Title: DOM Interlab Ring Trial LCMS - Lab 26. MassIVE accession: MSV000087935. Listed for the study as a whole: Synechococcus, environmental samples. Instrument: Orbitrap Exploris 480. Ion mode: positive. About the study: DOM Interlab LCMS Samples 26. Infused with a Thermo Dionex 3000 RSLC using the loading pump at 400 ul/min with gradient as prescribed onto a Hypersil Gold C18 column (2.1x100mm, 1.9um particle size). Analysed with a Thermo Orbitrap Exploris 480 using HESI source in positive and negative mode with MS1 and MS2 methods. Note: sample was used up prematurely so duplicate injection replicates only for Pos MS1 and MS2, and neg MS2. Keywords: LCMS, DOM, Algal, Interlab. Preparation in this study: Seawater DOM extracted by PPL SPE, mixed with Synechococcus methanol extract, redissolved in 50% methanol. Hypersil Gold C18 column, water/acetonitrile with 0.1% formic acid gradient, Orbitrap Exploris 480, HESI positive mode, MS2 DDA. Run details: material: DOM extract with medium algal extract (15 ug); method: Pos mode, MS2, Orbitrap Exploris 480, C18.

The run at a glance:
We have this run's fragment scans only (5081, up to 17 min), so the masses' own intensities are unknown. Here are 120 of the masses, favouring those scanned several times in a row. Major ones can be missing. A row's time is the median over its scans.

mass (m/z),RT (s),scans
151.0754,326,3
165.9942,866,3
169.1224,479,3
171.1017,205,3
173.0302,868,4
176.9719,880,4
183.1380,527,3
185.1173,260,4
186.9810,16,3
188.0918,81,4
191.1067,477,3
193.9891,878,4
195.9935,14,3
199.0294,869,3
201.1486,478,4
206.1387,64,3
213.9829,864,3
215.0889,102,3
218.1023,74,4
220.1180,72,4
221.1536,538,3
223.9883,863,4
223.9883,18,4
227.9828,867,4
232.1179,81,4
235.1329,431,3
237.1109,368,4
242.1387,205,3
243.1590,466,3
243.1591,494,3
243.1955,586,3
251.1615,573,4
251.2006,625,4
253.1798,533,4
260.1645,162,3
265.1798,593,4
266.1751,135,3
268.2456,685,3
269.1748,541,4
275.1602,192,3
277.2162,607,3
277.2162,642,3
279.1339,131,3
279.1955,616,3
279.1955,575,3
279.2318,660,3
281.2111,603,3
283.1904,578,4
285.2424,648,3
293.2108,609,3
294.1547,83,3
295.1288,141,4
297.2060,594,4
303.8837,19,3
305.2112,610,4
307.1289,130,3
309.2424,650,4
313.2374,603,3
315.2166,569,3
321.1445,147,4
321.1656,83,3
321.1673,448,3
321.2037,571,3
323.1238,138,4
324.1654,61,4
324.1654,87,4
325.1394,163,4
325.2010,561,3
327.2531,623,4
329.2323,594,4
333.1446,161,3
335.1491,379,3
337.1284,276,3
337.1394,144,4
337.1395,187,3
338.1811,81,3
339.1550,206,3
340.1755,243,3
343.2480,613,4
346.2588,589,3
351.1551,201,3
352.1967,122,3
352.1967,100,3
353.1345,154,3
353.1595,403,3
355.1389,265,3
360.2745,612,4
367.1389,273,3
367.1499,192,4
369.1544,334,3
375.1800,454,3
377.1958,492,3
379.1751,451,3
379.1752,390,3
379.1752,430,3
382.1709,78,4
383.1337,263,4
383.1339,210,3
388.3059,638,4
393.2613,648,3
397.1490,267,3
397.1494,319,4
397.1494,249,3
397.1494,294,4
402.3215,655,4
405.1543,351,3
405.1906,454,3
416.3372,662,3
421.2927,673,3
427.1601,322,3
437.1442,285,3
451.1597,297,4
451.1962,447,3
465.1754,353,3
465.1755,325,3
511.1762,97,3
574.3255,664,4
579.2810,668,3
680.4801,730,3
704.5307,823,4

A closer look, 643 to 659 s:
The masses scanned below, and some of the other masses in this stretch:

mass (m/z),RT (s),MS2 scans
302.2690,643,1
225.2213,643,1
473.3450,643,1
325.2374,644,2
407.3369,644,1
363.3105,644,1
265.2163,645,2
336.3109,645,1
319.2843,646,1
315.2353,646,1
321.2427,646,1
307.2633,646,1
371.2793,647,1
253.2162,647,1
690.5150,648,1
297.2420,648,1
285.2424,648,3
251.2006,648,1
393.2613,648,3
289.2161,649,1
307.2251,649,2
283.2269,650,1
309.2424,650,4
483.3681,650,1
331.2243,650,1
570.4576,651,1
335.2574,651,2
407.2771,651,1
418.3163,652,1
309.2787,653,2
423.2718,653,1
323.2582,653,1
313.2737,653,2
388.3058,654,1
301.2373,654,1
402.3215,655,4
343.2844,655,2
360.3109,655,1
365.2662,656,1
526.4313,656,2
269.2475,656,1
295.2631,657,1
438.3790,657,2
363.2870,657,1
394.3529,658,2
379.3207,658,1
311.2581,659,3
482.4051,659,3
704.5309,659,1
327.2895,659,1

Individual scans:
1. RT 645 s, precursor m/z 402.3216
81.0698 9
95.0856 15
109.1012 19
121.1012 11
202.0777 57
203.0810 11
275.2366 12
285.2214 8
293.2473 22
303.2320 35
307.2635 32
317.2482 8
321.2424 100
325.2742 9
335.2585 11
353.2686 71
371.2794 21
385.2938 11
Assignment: C22H44NO5+; most likely C22H40O5 as [M+NH4]+. No structure assigned. Confidence 0.85.
Fragment ions:
- 81.0698 = C6H9+
- 95.0856 = C7H11+
- 109.1012 = C8H13+
- 121.1012 = C9H13+
- 275.2366 = C19H31O+
- 285.2214 = C20H29O+
- 293.2473 = C19H33O2+
- 303.2320 = C20H31O2+
- 307.2635 = C20H35O2+
- 317.2482 = C21H33O2+
- 321.2424 = C20H33O3+
- 325.2742 = C20H37O3+ (loss of C2H7NO2)
- 335.2585 = C21H35O3+
- 353.2686 = C21H37O4+
- 371.2794 = C21H39O5+ (loss of CH5N)
- 385.2938 = C22H41O5+ (loss of NH3)

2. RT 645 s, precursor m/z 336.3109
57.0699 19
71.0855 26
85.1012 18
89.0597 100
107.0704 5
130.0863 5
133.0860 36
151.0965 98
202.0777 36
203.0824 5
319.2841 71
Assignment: [M+NH4]+ of C18H38O4; a weak lead is Triethylene Glycol Monododecyl Ether, CCCCCCCCCCCCOCCOCCOCCO or something close to it. Confidence 0.70. Class: Organooxygen compounds.
Fragment ions:
- 57.0699 = C4H9+
- 71.0855 = C5H11+
- 85.1012 = C6H13+
- 107.0704 = C4H11O3+
- 151.0965 = C6H15O4+ (loss of C12H27N)
- 319.2841 = C18H39O4+ (loss of NH3)

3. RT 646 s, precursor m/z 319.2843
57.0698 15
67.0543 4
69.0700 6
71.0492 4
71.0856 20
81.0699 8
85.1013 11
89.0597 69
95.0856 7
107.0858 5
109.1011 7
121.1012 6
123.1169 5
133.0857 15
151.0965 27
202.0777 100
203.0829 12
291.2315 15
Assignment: Comes out with scan 2, and the two masses fit one molecule, C18H38O4, as [M+NH4]+ there and [M+H]+ here. That would make the ion C18H39O4+.
Fragment ions:
- 57.0698 = C4H9+
- 67.0543 = C5H7+
- 69.0700 = C5H9+
- 71.0492 = C4H7O+
- 71.0856 = C5H11+
- 81.0699 = C6H9+
- 85.1013 = C6H13+
- 95.0856 = C7H11+
- 107.0858 = C8H11+
- 109.1011 = C8H13+
- 121.1012 = C9H13+
- 123.1169 = C9H15+
- 151.0965 = C6H15O4+ (loss of C12H24)

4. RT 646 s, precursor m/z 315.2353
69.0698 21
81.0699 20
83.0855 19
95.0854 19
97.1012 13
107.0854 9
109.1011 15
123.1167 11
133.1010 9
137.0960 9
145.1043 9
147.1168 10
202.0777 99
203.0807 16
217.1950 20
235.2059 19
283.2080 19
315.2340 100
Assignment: Precursor loses CH4O to 283.2080. Fragments with one fitting formula: 123.1167 C9H15+, 109.1011 C8H13+, 107.0854 C8H11+, 97.1012 C7H13+, 95.0854 C7H11+, 83.0855 C6H11+, 81.0699 C6H9+, 69.0698 C5H9+.

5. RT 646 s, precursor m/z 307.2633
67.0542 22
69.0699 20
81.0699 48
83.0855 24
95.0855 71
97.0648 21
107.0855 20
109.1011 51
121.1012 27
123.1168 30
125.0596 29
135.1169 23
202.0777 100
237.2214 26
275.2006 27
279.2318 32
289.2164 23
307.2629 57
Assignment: The ion is C20H35O2+. Confidence 1.00.
Fragment ions:
- 67.0542 = C5H7+
- 69.0699 = C5H9+
- 81.0699 = C6H9+
- 83.0855 = C6H11+
- 95.0855 = C7H11+
- 97.0648 = C6H9O+
- 107.0855 = C8H11+
- 109.1011 = C8H13+ (loss of C12H22O2)
- 121.1012 = C9H13+ (loss of C11H22O2)
- 123.1168 = C9H15+ (loss of C11H20O2)
- 125.0596 = C7H9O2+ (loss of C13H26)
- 135.1169 = C10H15+ (loss of C10H20O2)
- 237.2214 = C16H29O+ (loss of C4H6O)
- 279.2318 = C18H31O2+ (loss of C2H4)
- 307.2629 = C20H35O2+ precursor

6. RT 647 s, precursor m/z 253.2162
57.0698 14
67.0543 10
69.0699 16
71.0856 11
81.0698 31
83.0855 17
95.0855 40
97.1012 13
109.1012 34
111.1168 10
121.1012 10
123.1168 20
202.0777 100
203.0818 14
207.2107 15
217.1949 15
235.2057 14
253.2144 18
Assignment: The ion is C16H29O2+. Confidence 1.00.
Fragment ions:
- 57.0698 = C4H9+ (loss of C12H20O2)
- 67.0543 = C5H7+ (loss of C11H22O2)
- 69.0699 = C5H9+ (loss of C11H20O2)
- 71.0856 = C5H11+ (loss of C11H18O2)
- 81.0698 = C6H9+ (loss of C10H20O2)
- 83.0855 = C6H11+ (loss of C10H18O2)
- 95.0855 = C7H11+ (loss of C9H18O2)
- 97.1012 = C7H13+ (loss of C9H16O2)
- 109.1012 = C8H13+ (loss of C8H16O2)
- 111.1168 = C8H15+ (loss of C8H14O2)
- 121.1012 = C9H13+ (loss of C7H16O2)
- 123.1168 = C9H15+ (loss of C7H14O2)
- 207.2107 = C15H27+ (loss of CH2O2)
- 217.1949 = C16H25+ (loss of 2 H2O)
- 235.2057 = C16H27O+ (loss of H2O)
- 253.2144 = C16H29O2+ precursor

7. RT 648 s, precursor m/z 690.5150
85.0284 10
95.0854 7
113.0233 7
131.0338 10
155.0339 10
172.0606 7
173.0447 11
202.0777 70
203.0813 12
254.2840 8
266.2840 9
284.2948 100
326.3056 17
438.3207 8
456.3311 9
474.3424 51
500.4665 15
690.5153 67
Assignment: Fragments with one fitting formula: 173.0447 C7H9O5+, 172.0606 C7H10NO4+, 155.0339 C7H7O4+, 131.0338 C5H7O4+, 113.0233 C5H5O3+, 95.0854 C7H11+, 85.0284 C4H5O2+.

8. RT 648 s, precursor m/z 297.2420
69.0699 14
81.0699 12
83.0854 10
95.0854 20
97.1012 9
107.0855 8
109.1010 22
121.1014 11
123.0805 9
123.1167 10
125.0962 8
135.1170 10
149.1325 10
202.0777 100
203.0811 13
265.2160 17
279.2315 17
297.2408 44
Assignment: C18H33O3+; most likely C18H32O3 as [M+H]+. No structure assigned. Confidence 0.78.
Fragment ions:
- 69.0699 = C5H9+
- 81.0699 = C6H9+
- 83.0854 = C6H11+
- 95.0854 = C7H11+
- 97.1012 = C7H13+
- 107.0855 = C8H11+ (loss of C10H22O3)
- 109.1010 = C8H13+ (loss of C10H20O3)
- 121.1014 = C9H13+ (loss of C9H20O3)
- 123.0805 = C8H11O+ (loss of C10H22O2)
- 123.1167 = C9H15+ (loss of C9H18O3)
- 125.0962 = C8H13O+ (loss of C10H20O2)
- 135.1170 = C10H15+ (loss of C8H18O3)
- 149.1325 = C11H17+ (loss of C7H16O3)
- 265.2160 = C17H29O2+ (loss of CH4O)
- 279.2315 = C18H31O2+ (loss of H2O)
- 297.2408 = C18H33O3+ precursor

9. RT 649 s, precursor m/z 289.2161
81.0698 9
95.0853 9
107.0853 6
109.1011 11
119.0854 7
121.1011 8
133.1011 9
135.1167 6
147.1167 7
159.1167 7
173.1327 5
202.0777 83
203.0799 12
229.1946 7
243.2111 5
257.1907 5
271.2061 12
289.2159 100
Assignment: C19H29O2+; most likely C19H28O2 as [M+H]+. No structure assigned.

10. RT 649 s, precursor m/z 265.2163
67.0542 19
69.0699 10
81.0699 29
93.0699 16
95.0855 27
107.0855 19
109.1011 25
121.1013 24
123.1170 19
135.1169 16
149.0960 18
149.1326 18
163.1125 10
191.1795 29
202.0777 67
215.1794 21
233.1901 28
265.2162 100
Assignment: The ion is C17H29O2+. Confidence 1.00.
Fragment ions:
- 67.0542 = C5H7+ (loss of C12H22O2)
- 69.0699 = C5H9+ (loss of C12H20O2)
- 81.0699 = C6H9+ (loss of C11H20O2)
- 93.0699 = C7H9+ (loss of C10H20O2)
- 95.0855 = C7H11+ (loss of C10H18O2)
- 107.0855 = C8H11+ (loss of C9H18O2)
- 109.1011 = C8H13+ (loss of C9H16O2)
- 121.1013 = C9H13+ (loss of C8H16O2)
- 123.1170 = C9H15+ (loss of C8H14O2)
- 135.1169 = C10H15+ (loss of C7H14O2)
- 149.0960 = C10H13O+ (loss of C7H16O)
- 149.1326 = C11H17+ (loss of C6H12O2)
- 163.1125 = C11H15O+ (loss of C6H14O)
- 191.1795 = C14H23+ (loss of C3H6O2)
- 215.1794 = C16H23+
- 233.1901 = C16H25O+ (loss of CH4O)
- 265.2162 = C17H29O2+ precursor

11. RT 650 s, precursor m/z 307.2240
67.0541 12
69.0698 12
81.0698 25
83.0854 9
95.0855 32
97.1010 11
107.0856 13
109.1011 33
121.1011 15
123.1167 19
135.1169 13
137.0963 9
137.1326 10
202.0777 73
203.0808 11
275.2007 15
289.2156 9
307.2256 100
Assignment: C17H32NaO3+; most likely C17H32O3 as [M+Na]+. No structure assigned. This ion alone may not settle the call. Confidence 0.84.
Fragment ions:
- 67.0541 = C5H7+
- 69.0698 = C5H9+
- 81.0698 = C6H9+
- 83.0854 = C6H11+
- 95.0855 = C7H11+
- 97.1010 = C7H13+
- 107.0856 = C8H11+
- 109.1011 = C8H13+ (loss of C9H19NaO3)
- 121.1011 = C9H13+
- 123.1167 = C9H15+ (loss of C8H17NaO3)
- 135.1169 = C10H15+
- 137.0963 = C9H13O+
- 137.1326 = C10H17+ (loss of C7H15NaO3)
- 307.2256 = C17H32NaO3+ precursor

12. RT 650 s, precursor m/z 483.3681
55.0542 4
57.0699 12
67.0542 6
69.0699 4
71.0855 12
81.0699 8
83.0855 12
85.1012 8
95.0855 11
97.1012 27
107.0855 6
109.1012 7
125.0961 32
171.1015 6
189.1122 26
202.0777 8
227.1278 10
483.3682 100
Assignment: Best ion formula, uncertain: C28H51O6+. This ion alone may not settle the call. Confidence 0.83.
Fragment ions:
- 55.0542 = C4H7+
- 57.0699 = C4H9+
- 67.0542 = C5H7+
- 69.0699 = C5H9+
- 71.0855 = C5H11+
- 81.0699 = C6H9+
- 83.0855 = C6H11+
- 85.1012 = C6H13+
- 95.0855 = C7H11+
- 97.1012 = C7H13+
- 107.0855 = C8H11+
- 109.1012 = C8H13+
- 125.0961 = C8H13O+
- 171.1015 = C9H15O3+
- 189.1122 = C9H17O4+
- 227.1278 = C12H19O4+
- 483.3682 = C28H51O6+ precursor

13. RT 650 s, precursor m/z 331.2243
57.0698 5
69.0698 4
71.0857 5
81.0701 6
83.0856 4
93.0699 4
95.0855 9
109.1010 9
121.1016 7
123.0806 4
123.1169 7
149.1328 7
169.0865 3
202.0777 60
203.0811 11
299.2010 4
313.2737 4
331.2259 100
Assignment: The ion is C19H32NaO3+. This ion alone may not settle the call.

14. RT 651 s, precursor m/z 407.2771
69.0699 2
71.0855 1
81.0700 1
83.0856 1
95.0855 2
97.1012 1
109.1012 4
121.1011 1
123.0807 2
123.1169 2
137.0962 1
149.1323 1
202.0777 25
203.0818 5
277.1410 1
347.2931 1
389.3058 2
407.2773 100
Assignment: Comes out with scan 1, and the two masses fit one molecule, C22H40O5, as [M+NH4]+ there and [M+Na]+ here. The ion is then C22H40NaO5+.

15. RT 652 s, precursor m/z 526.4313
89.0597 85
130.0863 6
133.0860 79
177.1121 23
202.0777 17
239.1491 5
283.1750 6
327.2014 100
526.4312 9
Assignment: C27H60NO8+; most likely C27H56O8 as [M+NH4]+. No structure assigned. Confidence 0.88.
Fragment ions:
- 239.1491 = C10H23O6+
- 283.1750 = C12H27O7+
- 327.2014 = C14H31O8+ (loss of C13H29N)
- 526.4312 = C27H60NO8+ precursor

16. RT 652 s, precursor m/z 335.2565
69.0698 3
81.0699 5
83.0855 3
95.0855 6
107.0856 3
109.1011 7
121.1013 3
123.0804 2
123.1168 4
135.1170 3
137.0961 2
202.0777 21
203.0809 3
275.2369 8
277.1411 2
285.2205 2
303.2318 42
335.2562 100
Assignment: The ion is C19H36NaO3+. This ion alone may not settle the call.

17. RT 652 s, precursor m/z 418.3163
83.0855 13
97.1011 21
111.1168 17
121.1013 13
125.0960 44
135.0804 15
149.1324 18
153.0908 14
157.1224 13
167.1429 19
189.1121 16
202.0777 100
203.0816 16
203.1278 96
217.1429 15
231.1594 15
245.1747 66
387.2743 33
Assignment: C22H44NO6+; most likely C22H40O6 as [M+NH4]+. No structure assigned. Confidence 0.83. Class: Fatty Acyls.
Fragment ions:
- 83.0855 = C6H11+
- 97.1011 = C7H13+
- 111.1168 = C8H15+
- 121.1013 = C9H13+
- 125.0960 = C8H13O+
- 135.0804 = C9H11O+
- 149.1324 = C11H17+
- 153.0908 = C9H13O2+
- 157.1224 = C9H17O2+
- 167.1429 = C11H19O+
- 189.1121 = C9H17O4+
- 203.1278 = C10H19O4+
- 217.1429 = C11H21O4+
- 231.1594 = C12H23O4+ (loss of C10H21NO2)
- 245.1747 = C13H25O4+ (loss of C9H19NO2)
- 387.2743 = C21H39O6+ (loss of CH5N)

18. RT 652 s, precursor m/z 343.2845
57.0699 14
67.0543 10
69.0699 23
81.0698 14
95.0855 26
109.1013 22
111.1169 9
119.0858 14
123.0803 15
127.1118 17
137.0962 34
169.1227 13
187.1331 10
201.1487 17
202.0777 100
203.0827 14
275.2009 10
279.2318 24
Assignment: C20H39O4+; most likely C20H38O4 as [M+H]+. No structure assigned. Confidence 0.82.
Fragment ions:
- 57.0699 = C4H9+
- 67.0543 = C5H7+
- 69.0699 = C5H9+
- 81.0698 = C6H9+
- 95.0855 = C7H11+
- 109.1013 = C8H13+
- 111.1169 = C8H15+
- 119.0858 = C9H11+
- 123.0803 = C8H11O+
- 127.1118 = C8H15O+
- 137.0962 = C9H13O+
- 169.1227 = C10H17O2+ (loss of C10H22O2)
- 187.1331 = C10H19O3+ (loss of C10H20O)
- 201.1487 = C11H21O3+ (loss of C9H18O)
- 279.2318 = C18H31O2+

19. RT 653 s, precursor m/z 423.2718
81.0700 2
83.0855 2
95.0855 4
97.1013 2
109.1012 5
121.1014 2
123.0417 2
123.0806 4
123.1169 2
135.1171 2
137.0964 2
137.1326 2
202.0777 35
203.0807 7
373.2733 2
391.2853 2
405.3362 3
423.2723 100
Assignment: Appears at about the same time as scan 17, and the two masses fit one molecule, C22H40O6, as [M+NH4]+ there and [M+Na]+ here. The ion is then C22H40NaO6+.

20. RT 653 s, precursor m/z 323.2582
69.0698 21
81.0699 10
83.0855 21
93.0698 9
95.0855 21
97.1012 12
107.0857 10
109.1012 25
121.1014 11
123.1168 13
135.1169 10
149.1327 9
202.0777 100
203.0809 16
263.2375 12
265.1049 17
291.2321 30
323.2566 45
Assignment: C20H35O3+; most likely C20H34O3 as [M+H]+. No structure assigned. Confidence 0.86.
Fragment ions:
- 69.0698 = C5H9+
- 81.0699 = C6H9+
- 83.0855 = C6H11+
- 93.0698 = C7H9+
- 95.0855 = C7H11+
- 97.1012 = C7H13+
- 107.0857 = C8H11+
- 109.1012 = C8H13+
- 121.1014 = C9H13+
- 123.1168 = C9H15+
- 135.1169 = C10H15+ (loss of C10H20O3)
- 149.1327 = C11H17+ (loss of C9H18O3)
- 263.2375 = C18H31O+ (loss of C2H4O2)
- 291.2321 = C19H31O2+ (loss of CH4O)
- 323.2566 = C20H35O3+ precursor

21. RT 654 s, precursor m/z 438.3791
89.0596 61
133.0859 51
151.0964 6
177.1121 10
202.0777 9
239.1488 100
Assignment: C23H52NO6+; most likely C23H48O6 as [M+NH4]+. No structure assigned. Confidence 0.88. Class: Organooxygen compounds.
Candidates for C23H48O6 [M+NH4]+, with the chance of each:
- 2-[2-[2-[2-(2-tridecoxyethoxy)ethoxy]ethoxy]ethoxy]ethanol, CCCCCCCCCCCCCOCCOCCOCCOCCOCCO: 0.20
- CCCCCCCCCCCC(C)OCCOCCOCCOCCOCCO (in silico): 0.11
- other: 0.69
Fragment ions:
- 151.0964 = C6H15O4+
- 239.1488 = C10H23O6+ (loss of C13H29N)

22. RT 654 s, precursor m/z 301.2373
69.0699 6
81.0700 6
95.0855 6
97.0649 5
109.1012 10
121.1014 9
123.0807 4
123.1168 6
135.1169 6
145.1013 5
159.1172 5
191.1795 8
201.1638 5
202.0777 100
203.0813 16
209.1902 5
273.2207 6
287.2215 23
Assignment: The ion is C17H33O4+. This ion alone may not settle the call. Much of the strong signal is not assigned to this ion.

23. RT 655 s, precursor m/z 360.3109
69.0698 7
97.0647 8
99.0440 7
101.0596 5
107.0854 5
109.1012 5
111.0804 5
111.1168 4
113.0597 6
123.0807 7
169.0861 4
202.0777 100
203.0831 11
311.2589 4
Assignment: Appears at about the same time as scan 18, and together they fit one molecule, C20H38O4, as [M+H]+ there and [M+NH4]+ here. The ion is then C20H42NO4+.

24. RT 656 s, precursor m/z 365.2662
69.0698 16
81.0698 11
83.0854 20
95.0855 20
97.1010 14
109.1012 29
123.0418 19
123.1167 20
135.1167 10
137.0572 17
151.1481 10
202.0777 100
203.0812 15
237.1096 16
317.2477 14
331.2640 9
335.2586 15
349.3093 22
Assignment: Comes out with scan 18, and together they fit one molecule, C20H38O4, as [M+H]+ there and [M+Na]+ here. The ion is then C20H38NaO4+.
Fragment ions:
- 69.0698 = C5H9+
- 81.0698 = C6H9+
- 83.0854 = C6H11+
- 95.0855 = C7H11+
- 97.1010 = C7H13+
- 109.1012 = C8H13+
- 123.0418 = C5H8NaO2+
- 123.1167 = C9H15+
- 135.1167 = C10H15+
- 137.0572 = C6H10NaO2+
- 151.1481 = C11H19+
- 237.1096 = C11H18NaO4+ (loss of C9H20)

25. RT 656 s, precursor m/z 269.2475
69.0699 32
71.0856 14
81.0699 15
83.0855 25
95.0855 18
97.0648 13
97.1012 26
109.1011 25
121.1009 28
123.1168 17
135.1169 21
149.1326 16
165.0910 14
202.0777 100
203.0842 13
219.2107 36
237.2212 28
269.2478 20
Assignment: C17H33O2+; most likely C17H32O2 as [M+H]+. No structure assigned. Confidence 0.94.
Fragment ions:
- 69.0699 = C5H9+
- 71.0856 = C5H11+ (loss of C12H22O2)
- 81.0699 = C6H9+ (loss of C11H24O2)
- 83.0855 = C6H11+ (loss of C11H22O2)
- 95.0855 = C7H11+ (loss of C10H22O2)
- 97.0648 = C6H9O+ (loss of C11H24O)
- 97.1012 = C7H13+ (loss of C10H20O2)
- 109.1011 = C8H13+ (loss of C9H20O2)
- 121.1009 = C9H13+
- 123.1168 = C9H15+ (loss of C8H18O2)
- 135.1169 = C10H15+
- 219.2107 = C16H27+
- 237.2212 = C16H29O+ (loss of CH4O)
- 269.2478 = C17H33O2+ precursor

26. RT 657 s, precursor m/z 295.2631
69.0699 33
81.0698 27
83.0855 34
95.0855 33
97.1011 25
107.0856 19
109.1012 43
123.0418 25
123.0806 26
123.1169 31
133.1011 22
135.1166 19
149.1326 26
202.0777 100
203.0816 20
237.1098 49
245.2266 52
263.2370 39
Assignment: The ion is C19H35O2+. Confidence 1.00.
Fragment ions:
- 69.0699 = C5H9+
- 81.0698 = C6H9+
- 83.0855 = C6H11+
- 95.0855 = C7H11+
- 97.1011 = C7H13+ (loss of C12H22O2)
- 107.0856 = C8H11+ (loss of C11H24O2)
- 109.1012 = C8H13+ (loss of C11H22O2)
- 123.0806 = C8H11O+ (loss of C11H24O)
- 123.1169 = C9H15+ (loss of C10H20O2)
- 133.1011 = C10H13+
- 135.1166 = C10H15+ (loss of C9H20O2)
- 149.1326 = C11H17+ (loss of C8H18O2)
- 245.2266 = C18H29+
- 263.2370 = C18H31O+ (loss of CH4O)

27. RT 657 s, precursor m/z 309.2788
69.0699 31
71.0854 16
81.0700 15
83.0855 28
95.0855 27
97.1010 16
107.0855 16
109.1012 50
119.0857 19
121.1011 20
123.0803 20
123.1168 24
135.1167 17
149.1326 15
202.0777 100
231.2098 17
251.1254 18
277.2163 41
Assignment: C20H37O2+; most likely C20H36O2 as [M+H]+. No structure assigned. Confidence 0.95.
Fragment ions:
- 69.0699 = C5H9+
- 71.0854 = C5H11+
- 81.0700 = C6H9+
- 83.0855 = C6H11+
- 95.0855 = C7H11+
- 97.1010 = C7H13+
- 107.0855 = C8H11+
- 109.1012 = C8H13+
- 119.0857 = C9H11+
- 121.1011 = C9H13+ (loss of C11H24O2)
- 123.0803 = C8H11O+ (loss of C12H26O)
- 123.1168 = C9H15+ (loss of C11H22O2)
- 135.1167 = C10H15+ (loss of C10H22O2)
- 149.1326 = C11H17+ (loss of C9H20O2)
- 231.2098 = C17H27+

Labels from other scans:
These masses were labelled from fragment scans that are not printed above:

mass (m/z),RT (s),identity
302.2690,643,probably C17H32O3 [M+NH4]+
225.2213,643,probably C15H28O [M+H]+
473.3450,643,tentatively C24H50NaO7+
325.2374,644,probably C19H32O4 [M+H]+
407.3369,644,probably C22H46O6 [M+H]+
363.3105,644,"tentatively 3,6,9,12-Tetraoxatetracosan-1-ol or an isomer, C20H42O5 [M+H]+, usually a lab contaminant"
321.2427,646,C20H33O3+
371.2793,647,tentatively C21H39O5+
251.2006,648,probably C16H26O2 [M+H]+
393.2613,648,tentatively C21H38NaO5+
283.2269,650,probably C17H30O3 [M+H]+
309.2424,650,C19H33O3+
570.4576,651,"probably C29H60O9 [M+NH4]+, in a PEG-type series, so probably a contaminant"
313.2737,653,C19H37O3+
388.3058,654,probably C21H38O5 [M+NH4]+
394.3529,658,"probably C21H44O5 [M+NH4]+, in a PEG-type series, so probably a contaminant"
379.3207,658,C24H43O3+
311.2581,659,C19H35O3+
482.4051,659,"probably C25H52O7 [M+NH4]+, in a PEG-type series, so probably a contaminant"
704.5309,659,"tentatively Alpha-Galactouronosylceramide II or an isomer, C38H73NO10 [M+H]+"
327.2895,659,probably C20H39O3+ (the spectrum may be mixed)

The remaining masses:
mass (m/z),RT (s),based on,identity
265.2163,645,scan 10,C17H29O2+
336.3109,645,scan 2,"tentatively Triethylene Glycol Monododecyl Ether or an isomer, C18H38O4 [M+NH4]+, usually a lab contaminant"
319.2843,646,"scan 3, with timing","probably [M+H]+ of the molecule that gives 336.3109 (tentatively Triethylene Glycol Monododecyl Ether or an isomer), usually a lab contaminant"
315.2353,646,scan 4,unknown
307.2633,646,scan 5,C20H35O2+
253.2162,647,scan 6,C16H29O2+
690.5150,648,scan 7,unknown
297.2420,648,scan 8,probably C18H32O3 [M+H]+
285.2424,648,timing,probably [M+H]+ of the molecule that gives 307.2251 (C17H32O3)
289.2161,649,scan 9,probably C19H28O2 [M+H]+
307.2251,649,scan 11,probably C17H32O3 [M+Na]+
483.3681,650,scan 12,tentatively C28H51O6+
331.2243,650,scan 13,probably C19H32NaO3+
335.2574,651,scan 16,probably C19H36NaO3+
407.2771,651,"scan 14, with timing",probably [M+Na]+ of the molecule that gives 402.3215 (C22H40O5)
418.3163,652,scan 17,probably C22H40O6 [M+NH4]+
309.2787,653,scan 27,probably C20H36O2 [M+H]+
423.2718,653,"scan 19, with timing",probably [M+Na]+ of the molecule that gives 418.3163 (C22H40O6)
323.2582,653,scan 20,probably C20H34O3 [M+H]+
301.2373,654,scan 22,probably C17H33O4+ (the spectrum may be mixed)
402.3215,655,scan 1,probably C22H40O5 [M+NH4]+
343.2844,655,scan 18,probably C20H38O4 [M+H]+
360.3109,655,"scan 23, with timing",probably [M+NH4]+ of the molecule that gives 343.2844 (C20H38O4)
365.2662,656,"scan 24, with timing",probably [M+Na]+ of the molecule that gives 343.2844 (C20H38O4)
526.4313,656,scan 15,"probably C27H56O8 [M+NH4]+, in a PEG-type series, so probably a contaminant"
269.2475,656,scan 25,probably C17H32O2 [M+H]+
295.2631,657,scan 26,C19H35O2+
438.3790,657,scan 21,"probably C23H48O6 [M+NH4]+, in a PEG-type series, so probably a contaminant"
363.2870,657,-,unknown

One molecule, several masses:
- At 645 s, 2 masses probably come from one molecule, tentatively Triethylene Glycol Monododecyl Ether or an isomer (C18H38O4), usually a lab contaminant: 336.3109 [M+NH4]+ and 319.2843 [M+H]+.
- At 649 s, 2 masses probably come from one molecule, C17H32O3: 307.2251 [M+Na]+ and 285.2424 [M+H]+.
- At 652 s, 2 masses probably come from one molecule, C22H40O6: 418.3163 [M+NH4]+ and 423.2718 [M+Na]+.
- At 655 s, 2 masses probably come from one molecule, C22H40O5: 402.3215 [M+NH4]+ and 407.2771 [M+Na]+.
- At 655 s, 3 masses probably come from one molecule, C20H38O4: 343.2844 [M+H]+, 365.2662 [M+Na]+ and 360.3109 [M+NH4]+.